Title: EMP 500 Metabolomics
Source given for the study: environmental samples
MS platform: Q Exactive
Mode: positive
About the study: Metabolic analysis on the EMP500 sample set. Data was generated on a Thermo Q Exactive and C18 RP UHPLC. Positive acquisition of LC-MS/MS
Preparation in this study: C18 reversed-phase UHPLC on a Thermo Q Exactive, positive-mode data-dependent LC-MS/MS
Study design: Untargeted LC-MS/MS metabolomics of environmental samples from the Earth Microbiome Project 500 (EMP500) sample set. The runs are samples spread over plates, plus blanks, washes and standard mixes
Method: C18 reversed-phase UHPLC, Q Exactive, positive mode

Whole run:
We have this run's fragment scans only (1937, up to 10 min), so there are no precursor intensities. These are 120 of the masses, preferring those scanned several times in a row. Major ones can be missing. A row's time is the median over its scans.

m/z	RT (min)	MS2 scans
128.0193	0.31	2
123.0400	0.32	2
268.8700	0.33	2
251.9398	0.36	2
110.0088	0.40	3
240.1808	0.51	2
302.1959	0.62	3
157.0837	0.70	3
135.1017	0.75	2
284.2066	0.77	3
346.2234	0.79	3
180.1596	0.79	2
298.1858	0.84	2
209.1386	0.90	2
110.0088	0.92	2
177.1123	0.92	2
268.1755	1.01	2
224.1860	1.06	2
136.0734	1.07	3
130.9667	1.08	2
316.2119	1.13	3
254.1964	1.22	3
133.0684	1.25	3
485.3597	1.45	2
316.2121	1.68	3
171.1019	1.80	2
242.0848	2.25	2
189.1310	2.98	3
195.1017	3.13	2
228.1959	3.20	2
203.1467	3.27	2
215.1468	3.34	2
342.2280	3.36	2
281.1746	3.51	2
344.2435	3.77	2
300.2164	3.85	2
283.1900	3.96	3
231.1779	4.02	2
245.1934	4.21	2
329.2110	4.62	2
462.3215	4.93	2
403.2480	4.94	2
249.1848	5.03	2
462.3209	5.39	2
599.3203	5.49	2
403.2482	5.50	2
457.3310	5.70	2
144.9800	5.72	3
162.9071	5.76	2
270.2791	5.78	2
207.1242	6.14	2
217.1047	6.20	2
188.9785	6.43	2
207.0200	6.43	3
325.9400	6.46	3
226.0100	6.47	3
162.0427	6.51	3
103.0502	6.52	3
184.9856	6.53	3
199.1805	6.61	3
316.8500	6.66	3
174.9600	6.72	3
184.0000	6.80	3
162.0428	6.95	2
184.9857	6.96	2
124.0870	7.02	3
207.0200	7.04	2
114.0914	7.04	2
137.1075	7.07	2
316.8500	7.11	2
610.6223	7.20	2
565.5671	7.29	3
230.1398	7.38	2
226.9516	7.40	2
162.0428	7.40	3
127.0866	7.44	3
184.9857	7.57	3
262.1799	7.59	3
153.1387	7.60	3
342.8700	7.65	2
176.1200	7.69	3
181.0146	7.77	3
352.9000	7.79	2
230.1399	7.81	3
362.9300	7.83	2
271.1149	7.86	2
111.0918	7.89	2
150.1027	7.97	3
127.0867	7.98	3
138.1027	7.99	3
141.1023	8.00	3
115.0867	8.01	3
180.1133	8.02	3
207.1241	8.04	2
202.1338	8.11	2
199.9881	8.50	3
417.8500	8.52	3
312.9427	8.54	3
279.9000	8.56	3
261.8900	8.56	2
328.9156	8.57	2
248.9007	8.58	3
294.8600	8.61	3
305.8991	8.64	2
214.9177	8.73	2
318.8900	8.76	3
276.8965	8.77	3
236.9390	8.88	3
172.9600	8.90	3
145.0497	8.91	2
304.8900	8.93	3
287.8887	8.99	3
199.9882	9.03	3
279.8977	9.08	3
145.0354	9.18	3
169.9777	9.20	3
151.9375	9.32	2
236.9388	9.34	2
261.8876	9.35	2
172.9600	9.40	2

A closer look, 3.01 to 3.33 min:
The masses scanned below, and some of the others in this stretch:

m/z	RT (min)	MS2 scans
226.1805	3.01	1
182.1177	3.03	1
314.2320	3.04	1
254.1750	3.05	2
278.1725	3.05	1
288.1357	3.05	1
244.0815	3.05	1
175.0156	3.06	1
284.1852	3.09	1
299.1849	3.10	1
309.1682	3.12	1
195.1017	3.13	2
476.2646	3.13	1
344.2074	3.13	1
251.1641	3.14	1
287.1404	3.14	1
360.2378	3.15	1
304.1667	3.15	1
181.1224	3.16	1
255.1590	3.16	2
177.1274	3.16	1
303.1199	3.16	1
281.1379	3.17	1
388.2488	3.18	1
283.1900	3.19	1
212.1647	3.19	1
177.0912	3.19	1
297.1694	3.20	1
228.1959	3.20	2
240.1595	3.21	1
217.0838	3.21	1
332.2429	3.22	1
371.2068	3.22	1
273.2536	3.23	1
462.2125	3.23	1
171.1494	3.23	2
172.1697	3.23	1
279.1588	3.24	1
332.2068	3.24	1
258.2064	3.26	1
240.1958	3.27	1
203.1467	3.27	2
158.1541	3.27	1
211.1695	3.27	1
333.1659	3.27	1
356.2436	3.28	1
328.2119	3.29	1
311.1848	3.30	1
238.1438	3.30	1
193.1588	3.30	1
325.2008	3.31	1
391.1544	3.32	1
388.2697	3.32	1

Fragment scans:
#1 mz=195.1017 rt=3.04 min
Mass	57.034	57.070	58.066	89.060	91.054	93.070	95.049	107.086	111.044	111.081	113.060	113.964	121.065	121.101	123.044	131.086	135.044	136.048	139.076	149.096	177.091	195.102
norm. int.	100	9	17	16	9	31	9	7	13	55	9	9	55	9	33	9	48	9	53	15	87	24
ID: Ion formula C11H15O3+; adduct and structure open.
Peaks:
m/z 57.034 C3H5O+
m/z 57.070 C4H9+
m/z 91.054 C7H7+
m/z 93.070 C7H9+
m/z 95.049 C6H7O+
m/z 107.086 C8H11+
m/z 111.044 C6H7O2+
m/z 111.081 C7H11O+
m/z 113.060 C6H9O2+
m/z 121.065 C8H9O+
m/z 121.101 C9H13+
m/z 123.044 C7H7O2+
m/z 131.086 C10H11+
m/z 135.044 C8H7O2+
m/z 139.076 C8H11O2+
m/z 149.096 C10H13O+
m/z 177.091 C11H13O2+
m/z 195.102 C11H15O3+ (precursor)

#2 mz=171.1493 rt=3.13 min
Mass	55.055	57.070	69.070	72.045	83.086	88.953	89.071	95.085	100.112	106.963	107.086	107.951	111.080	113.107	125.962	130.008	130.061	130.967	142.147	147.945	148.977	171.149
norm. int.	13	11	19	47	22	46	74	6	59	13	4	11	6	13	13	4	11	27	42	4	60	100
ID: Likely formula C9H18N2O ([M+H]+, ion C9H19N2O+).
Ranked candidates for C9H18N2O [M+H]+:
3-Cyclohexyl-1,1-dimethylurea, CN(C)C(=O)NC1CCCCC1 (32%)
1-Cyclohexyl-3-ethylurea, CCNC(=O)NC1CCCCC1 (4%)
none of these (64%)
Peaks:
m/z 55.055 C4H7+
m/z 57.070 C4H9+
m/z 69.070 C5H9+
m/z 72.045 C3H6NO+
m/z 83.086 C6H11+
m/z 89.071 C3H9N2O+
m/z 95.085 C7H11+
m/z 100.112 C6H14N+
m/z 107.086 C8H11+
m/z 111.080 C7H11O+
m/z 113.107 C6H13N2+
m/z 171.149 C9H19N2O+ (precursor)

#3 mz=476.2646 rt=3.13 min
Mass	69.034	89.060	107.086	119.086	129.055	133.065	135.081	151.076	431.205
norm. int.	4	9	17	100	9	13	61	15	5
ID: Best ion formula, uncertain: C24H39NNaO7+. Another ion of the same compound would help confirm this.
Peaks:
m/z 69.034 C4H5O+
m/z 107.086 C8H11+
m/z 119.086 C9H11+
m/z 129.055 C6H9O3+
m/z 133.065 C9H9O+
m/z 135.081 C9H11O+
m/z 151.076 C9H11O2+
m/z 431.205 C22H32NaO7+

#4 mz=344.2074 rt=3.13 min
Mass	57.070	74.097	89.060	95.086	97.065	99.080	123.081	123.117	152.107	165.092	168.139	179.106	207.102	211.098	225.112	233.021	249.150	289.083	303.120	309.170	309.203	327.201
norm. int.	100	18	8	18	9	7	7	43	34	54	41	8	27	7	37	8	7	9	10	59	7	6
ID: Ion formula C17H30NO6+; adduct and structure open.
Peaks:
m/z 57.070 C4H9+
m/z 89.060 C4H9O2+
m/z 95.086 C7H11+
m/z 97.065 C6H9O+
m/z 99.080 C6H11O+
m/z 123.081 C8H11O+
m/z 123.117 C9H15+
m/z 152.107 C9H14NO+
m/z 165.092 C10H13O2+
m/z 168.139 C10H18NO+
m/z 179.106 C11H15O2+
m/z 225.112 C12H17O4+
m/z 249.150 C15H21O3+
m/z 309.170 C17H25O5+

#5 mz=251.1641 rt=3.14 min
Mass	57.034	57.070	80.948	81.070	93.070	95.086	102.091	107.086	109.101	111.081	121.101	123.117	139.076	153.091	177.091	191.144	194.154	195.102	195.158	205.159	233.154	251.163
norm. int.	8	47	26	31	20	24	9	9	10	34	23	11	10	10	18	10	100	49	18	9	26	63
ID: Mass differences fit H2O to 233.154, C4H8 to 195.102. Small ions: 123.117 C9H15+, 121.101 C9H13+, 109.101 C8H13+, 107.086 C8H11+, 95.086 C7H11+, 93.070 C7H9+, 81.070 C6H9+, 57.070 C4H9+, 57.034 C3H5O+.

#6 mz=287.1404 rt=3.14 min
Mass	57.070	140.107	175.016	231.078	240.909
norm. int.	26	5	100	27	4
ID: Likely formula C14H23O4P ([M+H]+, ion C14H24O4P+).
Peaks:
m/z 57.070 C4H9+
m/z 175.016 C6H8O4P+
m/z 231.078 C10H16O4P+

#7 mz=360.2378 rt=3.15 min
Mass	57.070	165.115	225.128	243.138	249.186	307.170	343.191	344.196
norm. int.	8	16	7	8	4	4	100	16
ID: Ion formula C18H34NO6+; adduct and structure open. This scan alone may not settle the call.

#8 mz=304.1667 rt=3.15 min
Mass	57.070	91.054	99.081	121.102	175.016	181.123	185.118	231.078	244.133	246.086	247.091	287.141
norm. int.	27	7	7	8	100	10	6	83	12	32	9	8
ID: Elutes with scan 6, and together they fit one molecule, C14H23O4P, as [M+H]+ there and [M+NH4]+ here. That would make the ion C14H27NO4P+.
Ranked candidates for C14H23O4P [M+NH4]+:
dibutyl phenyl phosphate, CCCCOP(=O)(OCCCC)Oc1ccccc1 (10%)
(2,4-ditert-butylphenyl) dihydrogen phosphate, CC(C)(C)c1ccc(OP(=O)(O)O)c(C(C)(C)C)c1 (9%)
(3,5-ditert-butylphenyl) dihydrogen phosphate, CC(C)(C)c1cc(OP(=O)(O)O)cc(C(C)(C)C)c1 (5%)
none of these (76%)
Peaks:
m/z 57.070 C4H9+
m/z 91.054 C7H7+
m/z 99.081 C6H11O+
m/z 121.102 C9H13+
m/z 175.016 C6H8O4P+
m/z 231.078 C10H16O4P+
m/z 287.141 C14H24O4P+

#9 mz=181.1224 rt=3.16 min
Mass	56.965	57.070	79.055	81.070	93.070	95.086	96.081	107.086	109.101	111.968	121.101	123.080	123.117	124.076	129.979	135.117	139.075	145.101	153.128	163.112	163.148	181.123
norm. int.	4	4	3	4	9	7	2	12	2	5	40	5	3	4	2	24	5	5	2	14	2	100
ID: [M+H]+ of C11H16O2, probably Dihydroactinidiolide, CC1(C)CCCC2(C)OC(=O)C=C12. Likely class: Benzofurans.
Ranked candidates for C11H16O2 [M+H]+:
Dihydroactinidiolide, CC1(C)CCCC2(C)OC(=O)C=C12 (80%)
none of these (20%)
Peaks:
m/z 57.070 C4H9+
m/z 79.055 C6H7+
m/z 81.070 C6H9+
m/z 93.070 C7H9+
m/z 95.086 C7H11+
m/z 107.086 C8H11+
m/z 109.101 C8H13+
m/z 121.101 C9H13+
m/z 123.080 C8H11O+
m/z 123.117 C9H15+
m/z 135.117 C10H15+
m/z 139.075 C8H11O2+
m/z 145.101 C11H13+
m/z 153.128 C10H17O+
m/z 163.112 C11H15O+
m/z 181.123 C11H17O2+ (precursor)

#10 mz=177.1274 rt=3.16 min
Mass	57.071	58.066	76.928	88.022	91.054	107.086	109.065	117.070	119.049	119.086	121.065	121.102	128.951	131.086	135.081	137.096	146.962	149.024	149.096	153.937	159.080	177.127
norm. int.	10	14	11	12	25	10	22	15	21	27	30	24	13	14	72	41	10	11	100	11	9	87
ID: Ion formula C12H17O+; adduct and structure open. Likely class: Phenol ethers.
Peaks:
m/z 57.071 C4H9+
m/z 91.054 C7H7+
m/z 107.086 C8H11+
m/z 109.065 C7H9O+
m/z 117.070 C9H9+
m/z 119.049 C8H7O+
m/z 119.086 C9H11+
m/z 121.065 C8H9O+
m/z 121.102 C9H13+
m/z 131.086 C10H11+
m/z 135.081 C9H11O+
m/z 137.096 C9H13O+
m/z 149.096 C10H13O+
m/z 177.127 C12H17O+ (precursor)

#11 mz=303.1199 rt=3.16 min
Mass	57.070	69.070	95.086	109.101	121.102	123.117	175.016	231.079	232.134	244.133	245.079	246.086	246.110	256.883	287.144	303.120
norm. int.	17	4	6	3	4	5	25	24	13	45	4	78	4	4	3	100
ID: Best ion formula, uncertain: C15H20NaO5+.
Peaks:
m/z 57.070 C4H9+
m/z 69.070 C5H9+
m/z 95.086 C7H11+
m/z 109.101 C8H13+
m/z 121.102 C9H13+
m/z 123.117 C9H15+
m/z 245.079 C12H14NaO4+
m/z 246.086 C12H15NaO4+•
m/z 303.120 C15H20NaO5+ (precursor)

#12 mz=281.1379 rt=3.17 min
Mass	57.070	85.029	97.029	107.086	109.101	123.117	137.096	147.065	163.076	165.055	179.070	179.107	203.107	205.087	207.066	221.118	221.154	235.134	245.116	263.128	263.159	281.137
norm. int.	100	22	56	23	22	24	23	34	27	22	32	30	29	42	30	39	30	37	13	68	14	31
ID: Ion formula C15H21O5+; adduct and structure open.
Peaks:
m/z 57.070 C4H9+
m/z 85.029 C4H5O2+
m/z 97.029 C5H5O2+
m/z 107.086 C8H11+
m/z 109.101 C8H13+
m/z 123.117 C9H15+
m/z 137.096 C9H13O+
m/z 147.065 C6H11O4+
m/z 163.076 C10H11O2+
m/z 165.055 C9H9O3+
m/z 179.070 C10H11O3+
m/z 179.107 C11H15O2+
m/z 203.107 C13H15O2+
m/z 205.087 C12H13O3+
m/z 207.066 C11H11O4+
m/z 221.118 C13H17O3+
m/z 235.134 C14H19O3+
m/z 245.116 C15H17O3+
m/z 263.128 C15H19O4+
m/z 281.137 C15H21O5+ (precursor)

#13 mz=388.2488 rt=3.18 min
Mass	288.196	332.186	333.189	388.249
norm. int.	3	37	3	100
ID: Best ion formula, uncertain: C23H34NO4+. Another ion of the same compound would help confirm this.
Peaks:
m/z 288.196 C18H26NO2+
m/z 332.186 C19H26NO4+
m/z 388.249 C23H34NO4+ (precursor)

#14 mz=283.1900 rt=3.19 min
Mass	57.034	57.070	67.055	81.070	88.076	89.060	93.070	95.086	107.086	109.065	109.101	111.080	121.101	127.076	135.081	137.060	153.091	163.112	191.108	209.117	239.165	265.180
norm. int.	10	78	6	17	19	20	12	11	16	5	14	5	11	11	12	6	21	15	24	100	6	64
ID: Ion formula C16H27O4+; adduct and structure open.
Peaks:
m/z 57.034 C3H5O+
m/z 57.070 C4H9+
m/z 67.055 C5H7+
m/z 81.070 C6H9+
m/z 93.070 C7H9+
m/z 95.086 C7H11+
m/z 107.086 C8H11+
m/z 109.065 C7H9O+
m/z 109.101 C8H13+
m/z 111.080 C7H11O+
m/z 121.101 C9H13+
m/z 127.076 C7H11O2+
m/z 135.081 C9H11O+
m/z 137.060 C8H9O2+
m/z 153.091 C9H13O2+
m/z 163.112 C11H15O+
m/z 209.117 C12H17O3+
m/z 239.165 C14H23O3+
m/z 265.180 C16H25O3+

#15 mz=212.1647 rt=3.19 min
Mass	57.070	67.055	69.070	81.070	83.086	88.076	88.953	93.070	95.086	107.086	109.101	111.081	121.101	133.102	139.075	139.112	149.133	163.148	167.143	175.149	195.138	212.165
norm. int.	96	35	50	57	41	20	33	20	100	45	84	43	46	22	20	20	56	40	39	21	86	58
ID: Ion formula C12H22NO2+; adduct and structure open.
Peaks:
m/z 57.070 C4H9+
m/z 67.055 C5H7+
m/z 69.070 C5H9+
m/z 81.070 C6H9+
m/z 83.086 C6H11+
m/z 93.070 C7H9+
m/z 95.086 C7H11+
m/z 107.086 C8H11+
m/z 109.101 C8H13+
m/z 111.081 C7H11O+
m/z 121.101 C9H13+
m/z 133.102 C10H13+
m/z 139.075 C8H11O2+
m/z 139.112 C9H15O+
m/z 149.133 C11H17+
m/z 167.143 C11H19O+
m/z 195.138 C12H19O2+
m/z 212.165 C12H22NO2+ (precursor)

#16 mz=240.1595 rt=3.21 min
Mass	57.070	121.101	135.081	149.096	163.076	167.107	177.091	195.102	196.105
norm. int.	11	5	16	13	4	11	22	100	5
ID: Likely formula C13H18O3 ([M+NH4]+, ion C13H22NO3+).
Peaks:
m/z 57.070 C4H9+
m/z 121.101 C9H13+
m/z 135.081 C9H11O+
m/z 149.096 C10H13O+
m/z 163.076 C10H11O2+
m/z 167.107 C10H15O2+
m/z 177.091 C11H13O2+
m/z 195.102 C11H15O3+

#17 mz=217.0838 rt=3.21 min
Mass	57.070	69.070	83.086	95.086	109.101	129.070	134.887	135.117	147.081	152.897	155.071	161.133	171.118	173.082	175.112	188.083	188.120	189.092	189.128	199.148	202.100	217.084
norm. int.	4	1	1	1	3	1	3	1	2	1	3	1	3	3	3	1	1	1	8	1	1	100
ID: Ion formula C11H14NaO3+; adduct and structure open. Another ion of the same compound would help confirm this.

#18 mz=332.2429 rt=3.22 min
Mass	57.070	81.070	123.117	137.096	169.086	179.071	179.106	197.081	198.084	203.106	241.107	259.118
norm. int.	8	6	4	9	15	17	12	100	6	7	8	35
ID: Best ion formula, uncertain: C17H34NO5+. This scan alone may not settle the call. Some main peaks are unassigned, so the spectrum may be mixed.

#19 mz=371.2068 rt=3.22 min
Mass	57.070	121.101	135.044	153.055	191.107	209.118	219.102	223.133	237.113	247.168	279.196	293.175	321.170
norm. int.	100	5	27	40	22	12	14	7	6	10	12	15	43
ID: Best ion formula, uncertain: C20H27N4O3+. This spectrum alone may not be enough to confirm it.
Peaks:
m/z 57.070 C4H9+
m/z 121.101 C9H13+
m/z 135.044 C8H7O2+
m/z 153.055 C8H9O3+
m/z 191.107 C12H15O2+
m/z 209.118 C12H17O3+
m/z 219.102 C13H15O3+
m/z 223.133 C13H19O3+
m/z 237.113 C14H13N4+
m/z 293.175 C15H23N3O3+•

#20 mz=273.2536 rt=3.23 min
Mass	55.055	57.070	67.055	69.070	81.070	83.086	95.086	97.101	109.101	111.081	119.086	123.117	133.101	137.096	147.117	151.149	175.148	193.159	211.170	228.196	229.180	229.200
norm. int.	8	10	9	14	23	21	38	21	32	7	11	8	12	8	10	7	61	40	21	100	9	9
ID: Best ion formula, uncertain: C15H33N2O2+. This spectrum alone may not be enough to confirm it.
Peaks:
m/z 55.055 C4H7+
m/z 57.070 C4H9+
m/z 67.055 C5H7+
m/z 69.070 C5H9+
m/z 81.070 C6H9+
m/z 83.086 C6H11+
m/z 95.086 C7H11+
m/z 97.101 C7H13+
m/z 109.101 C8H13+
m/z 111.081 C7H11O+
m/z 119.086 C9H11+
m/z 123.117 C9H15+
m/z 133.101 C10H13+
m/z 137.096 C9H13O+
m/z 147.117 C11H15+
m/z 228.196 C13H26NO2+

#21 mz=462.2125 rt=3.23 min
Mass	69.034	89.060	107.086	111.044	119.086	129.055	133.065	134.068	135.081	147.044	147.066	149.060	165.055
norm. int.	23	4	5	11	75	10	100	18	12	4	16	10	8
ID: Likely formula C24H28O8 ([M+NH4]+, ion C24H32NO8+).
Peaks:
m/z 69.034 C4H5O+
m/z 89.060 C4H9O2+
m/z 107.086 C8H11+
m/z 111.044 C6H7O2+
m/z 119.086 C9H11+
m/z 129.055 C6H9O3+
m/z 133.065 C9H9O+
m/z 135.081 C9H11O+
m/z 147.044 C9H7O2+
m/z 147.066 C6H11O4+
m/z 149.060 C9H9O2+
m/z 165.055 C9H9O3+

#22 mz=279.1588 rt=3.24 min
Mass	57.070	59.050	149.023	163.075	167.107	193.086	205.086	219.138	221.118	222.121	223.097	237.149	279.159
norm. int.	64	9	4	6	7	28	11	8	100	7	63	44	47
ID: Ion formula C16H23O4+; adduct and structure open.
Peaks:
m/z 57.070 C4H9+
m/z 59.050 C3H7O+
m/z 149.023 C8H5O3+
m/z 163.075 C10H11O2+
m/z 167.107 C10H15O2+
m/z 193.086 C11H13O3+
m/z 205.086 C12H13O3+
m/z 219.138 C14H19O2+
m/z 221.118 C13H17O3+
m/z 223.097 C12H15O4+
m/z 237.149 C14H21O3+
m/z 279.159 C16H23O4+ (precursor)

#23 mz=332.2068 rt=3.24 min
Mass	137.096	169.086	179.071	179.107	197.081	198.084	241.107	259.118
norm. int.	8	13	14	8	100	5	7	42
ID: Likely formula C16H26O6 ([M+NH4]+, ion C16H30NO6+). Some main peaks are unassigned, so the spectrum may be mixed.

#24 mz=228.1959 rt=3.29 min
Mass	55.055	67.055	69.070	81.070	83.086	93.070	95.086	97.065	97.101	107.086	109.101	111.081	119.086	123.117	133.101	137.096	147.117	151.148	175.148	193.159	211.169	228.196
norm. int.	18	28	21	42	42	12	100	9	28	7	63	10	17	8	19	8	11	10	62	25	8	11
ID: Ion formula C13H26NO2+; adduct and structure open.
Peaks:
m/z 55.055 C4H7+
m/z 67.055 C5H7+
m/z 69.070 C5H9+
m/z 81.070 C6H9+
m/z 83.086 C6H11+
m/z 93.070 C7H9+
m/z 95.086 C7H11+
m/z 97.065 C6H9O+
m/z 97.101 C7H13+
m/z 107.086 C8H11+
m/z 109.101 C8H13+
m/z 111.081 C7H11O+
m/z 119.086 C9H11+
m/z 123.117 C9H15+
m/z 133.101 C10H13+
m/z 147.117 C11H15+
m/z 151.148 C11H19+
m/z 175.148 C13H19+
m/z 193.159 C13H21O+
m/z 211.169 C13H23O2+
m/z 228.196 C13H26NO2+ (precursor)

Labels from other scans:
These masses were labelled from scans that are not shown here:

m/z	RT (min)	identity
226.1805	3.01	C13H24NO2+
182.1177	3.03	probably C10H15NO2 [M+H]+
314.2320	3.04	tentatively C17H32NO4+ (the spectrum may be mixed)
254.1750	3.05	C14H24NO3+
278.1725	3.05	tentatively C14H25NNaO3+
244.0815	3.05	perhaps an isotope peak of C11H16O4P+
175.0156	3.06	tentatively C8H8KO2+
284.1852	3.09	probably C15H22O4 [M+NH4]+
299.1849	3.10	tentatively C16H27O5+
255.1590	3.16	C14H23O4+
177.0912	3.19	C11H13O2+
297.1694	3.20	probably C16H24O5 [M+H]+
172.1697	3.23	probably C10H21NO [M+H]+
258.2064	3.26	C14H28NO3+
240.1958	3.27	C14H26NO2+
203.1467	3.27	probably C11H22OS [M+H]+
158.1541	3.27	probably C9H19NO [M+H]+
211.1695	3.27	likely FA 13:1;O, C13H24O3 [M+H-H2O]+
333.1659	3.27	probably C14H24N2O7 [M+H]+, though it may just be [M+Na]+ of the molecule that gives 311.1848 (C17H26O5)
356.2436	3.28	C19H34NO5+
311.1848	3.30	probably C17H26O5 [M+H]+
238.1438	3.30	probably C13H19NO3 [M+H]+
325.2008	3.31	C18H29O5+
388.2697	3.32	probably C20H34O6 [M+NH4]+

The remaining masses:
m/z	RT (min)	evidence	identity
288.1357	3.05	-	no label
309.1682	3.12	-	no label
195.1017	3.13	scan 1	C11H15O3+
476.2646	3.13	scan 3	tentatively C24H39NNaO7+
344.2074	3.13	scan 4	C17H30NO6+
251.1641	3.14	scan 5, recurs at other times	no label (perhaps background, or a peak's tail)
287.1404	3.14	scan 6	probably C14H23O4P [M+H]+
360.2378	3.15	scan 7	probably C18H34NO6+
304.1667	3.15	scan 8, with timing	probably [M+NH4]+ of the molecule that gives 287.1404 (C14H23O4P)
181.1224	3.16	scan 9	likely Dihydroactinidiolide, C11H16O2 [M+H]+
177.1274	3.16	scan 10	C12H17O+
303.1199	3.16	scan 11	tentatively C15H20NaO5+
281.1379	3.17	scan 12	C15H21O5+
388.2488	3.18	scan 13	tentatively C23H34NO4+
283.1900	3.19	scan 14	C16H27O4+
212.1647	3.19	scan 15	C12H22NO2+
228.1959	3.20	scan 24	C13H26NO2+
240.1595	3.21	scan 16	probably C13H18O3 [M+NH4]+
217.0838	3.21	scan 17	probably C11H14NaO3+
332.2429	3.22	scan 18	tentatively C17H34NO5+ (the spectrum may be mixed)
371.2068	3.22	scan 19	tentatively C20H27N4O3+
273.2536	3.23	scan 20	tentatively C15H33N2O2+
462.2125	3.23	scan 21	probably C24H28O8 [M+NH4]+
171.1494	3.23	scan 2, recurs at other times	probably C9H18N2O [M+H]+ (perhaps background, or a peak's tail)
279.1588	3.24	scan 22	C16H23O4+
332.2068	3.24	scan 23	probably C16H26O6 [M+NH4]+ (the spectrum may be mixed)
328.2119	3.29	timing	probably [M+NH4]+ of the molecule that gives 311.1848 (C17H26O5)
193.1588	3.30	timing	probably [M+H-2H2O]+ of the molecule that gives 211.1695 (likely FA 13:1;O)
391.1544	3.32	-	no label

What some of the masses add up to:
- At 3.14 min, 2 masses probably come from one molecule, C14H23O4P: 287.1404 [M+H]+ and 304.1667 [M+NH4]+.
- At 3.27 min, 2 masses probably come from one molecule, likely FA 13:1;O (C13H24O3): 211.1695 [M+H-H2O]+ and 193.1588 [M+H-2H2O]+.
- At 3.30 min, 2 masses probably come from one molecule, C17H26O5: 311.1848 [M+H]+ and 328.2119 [M+NH4]+.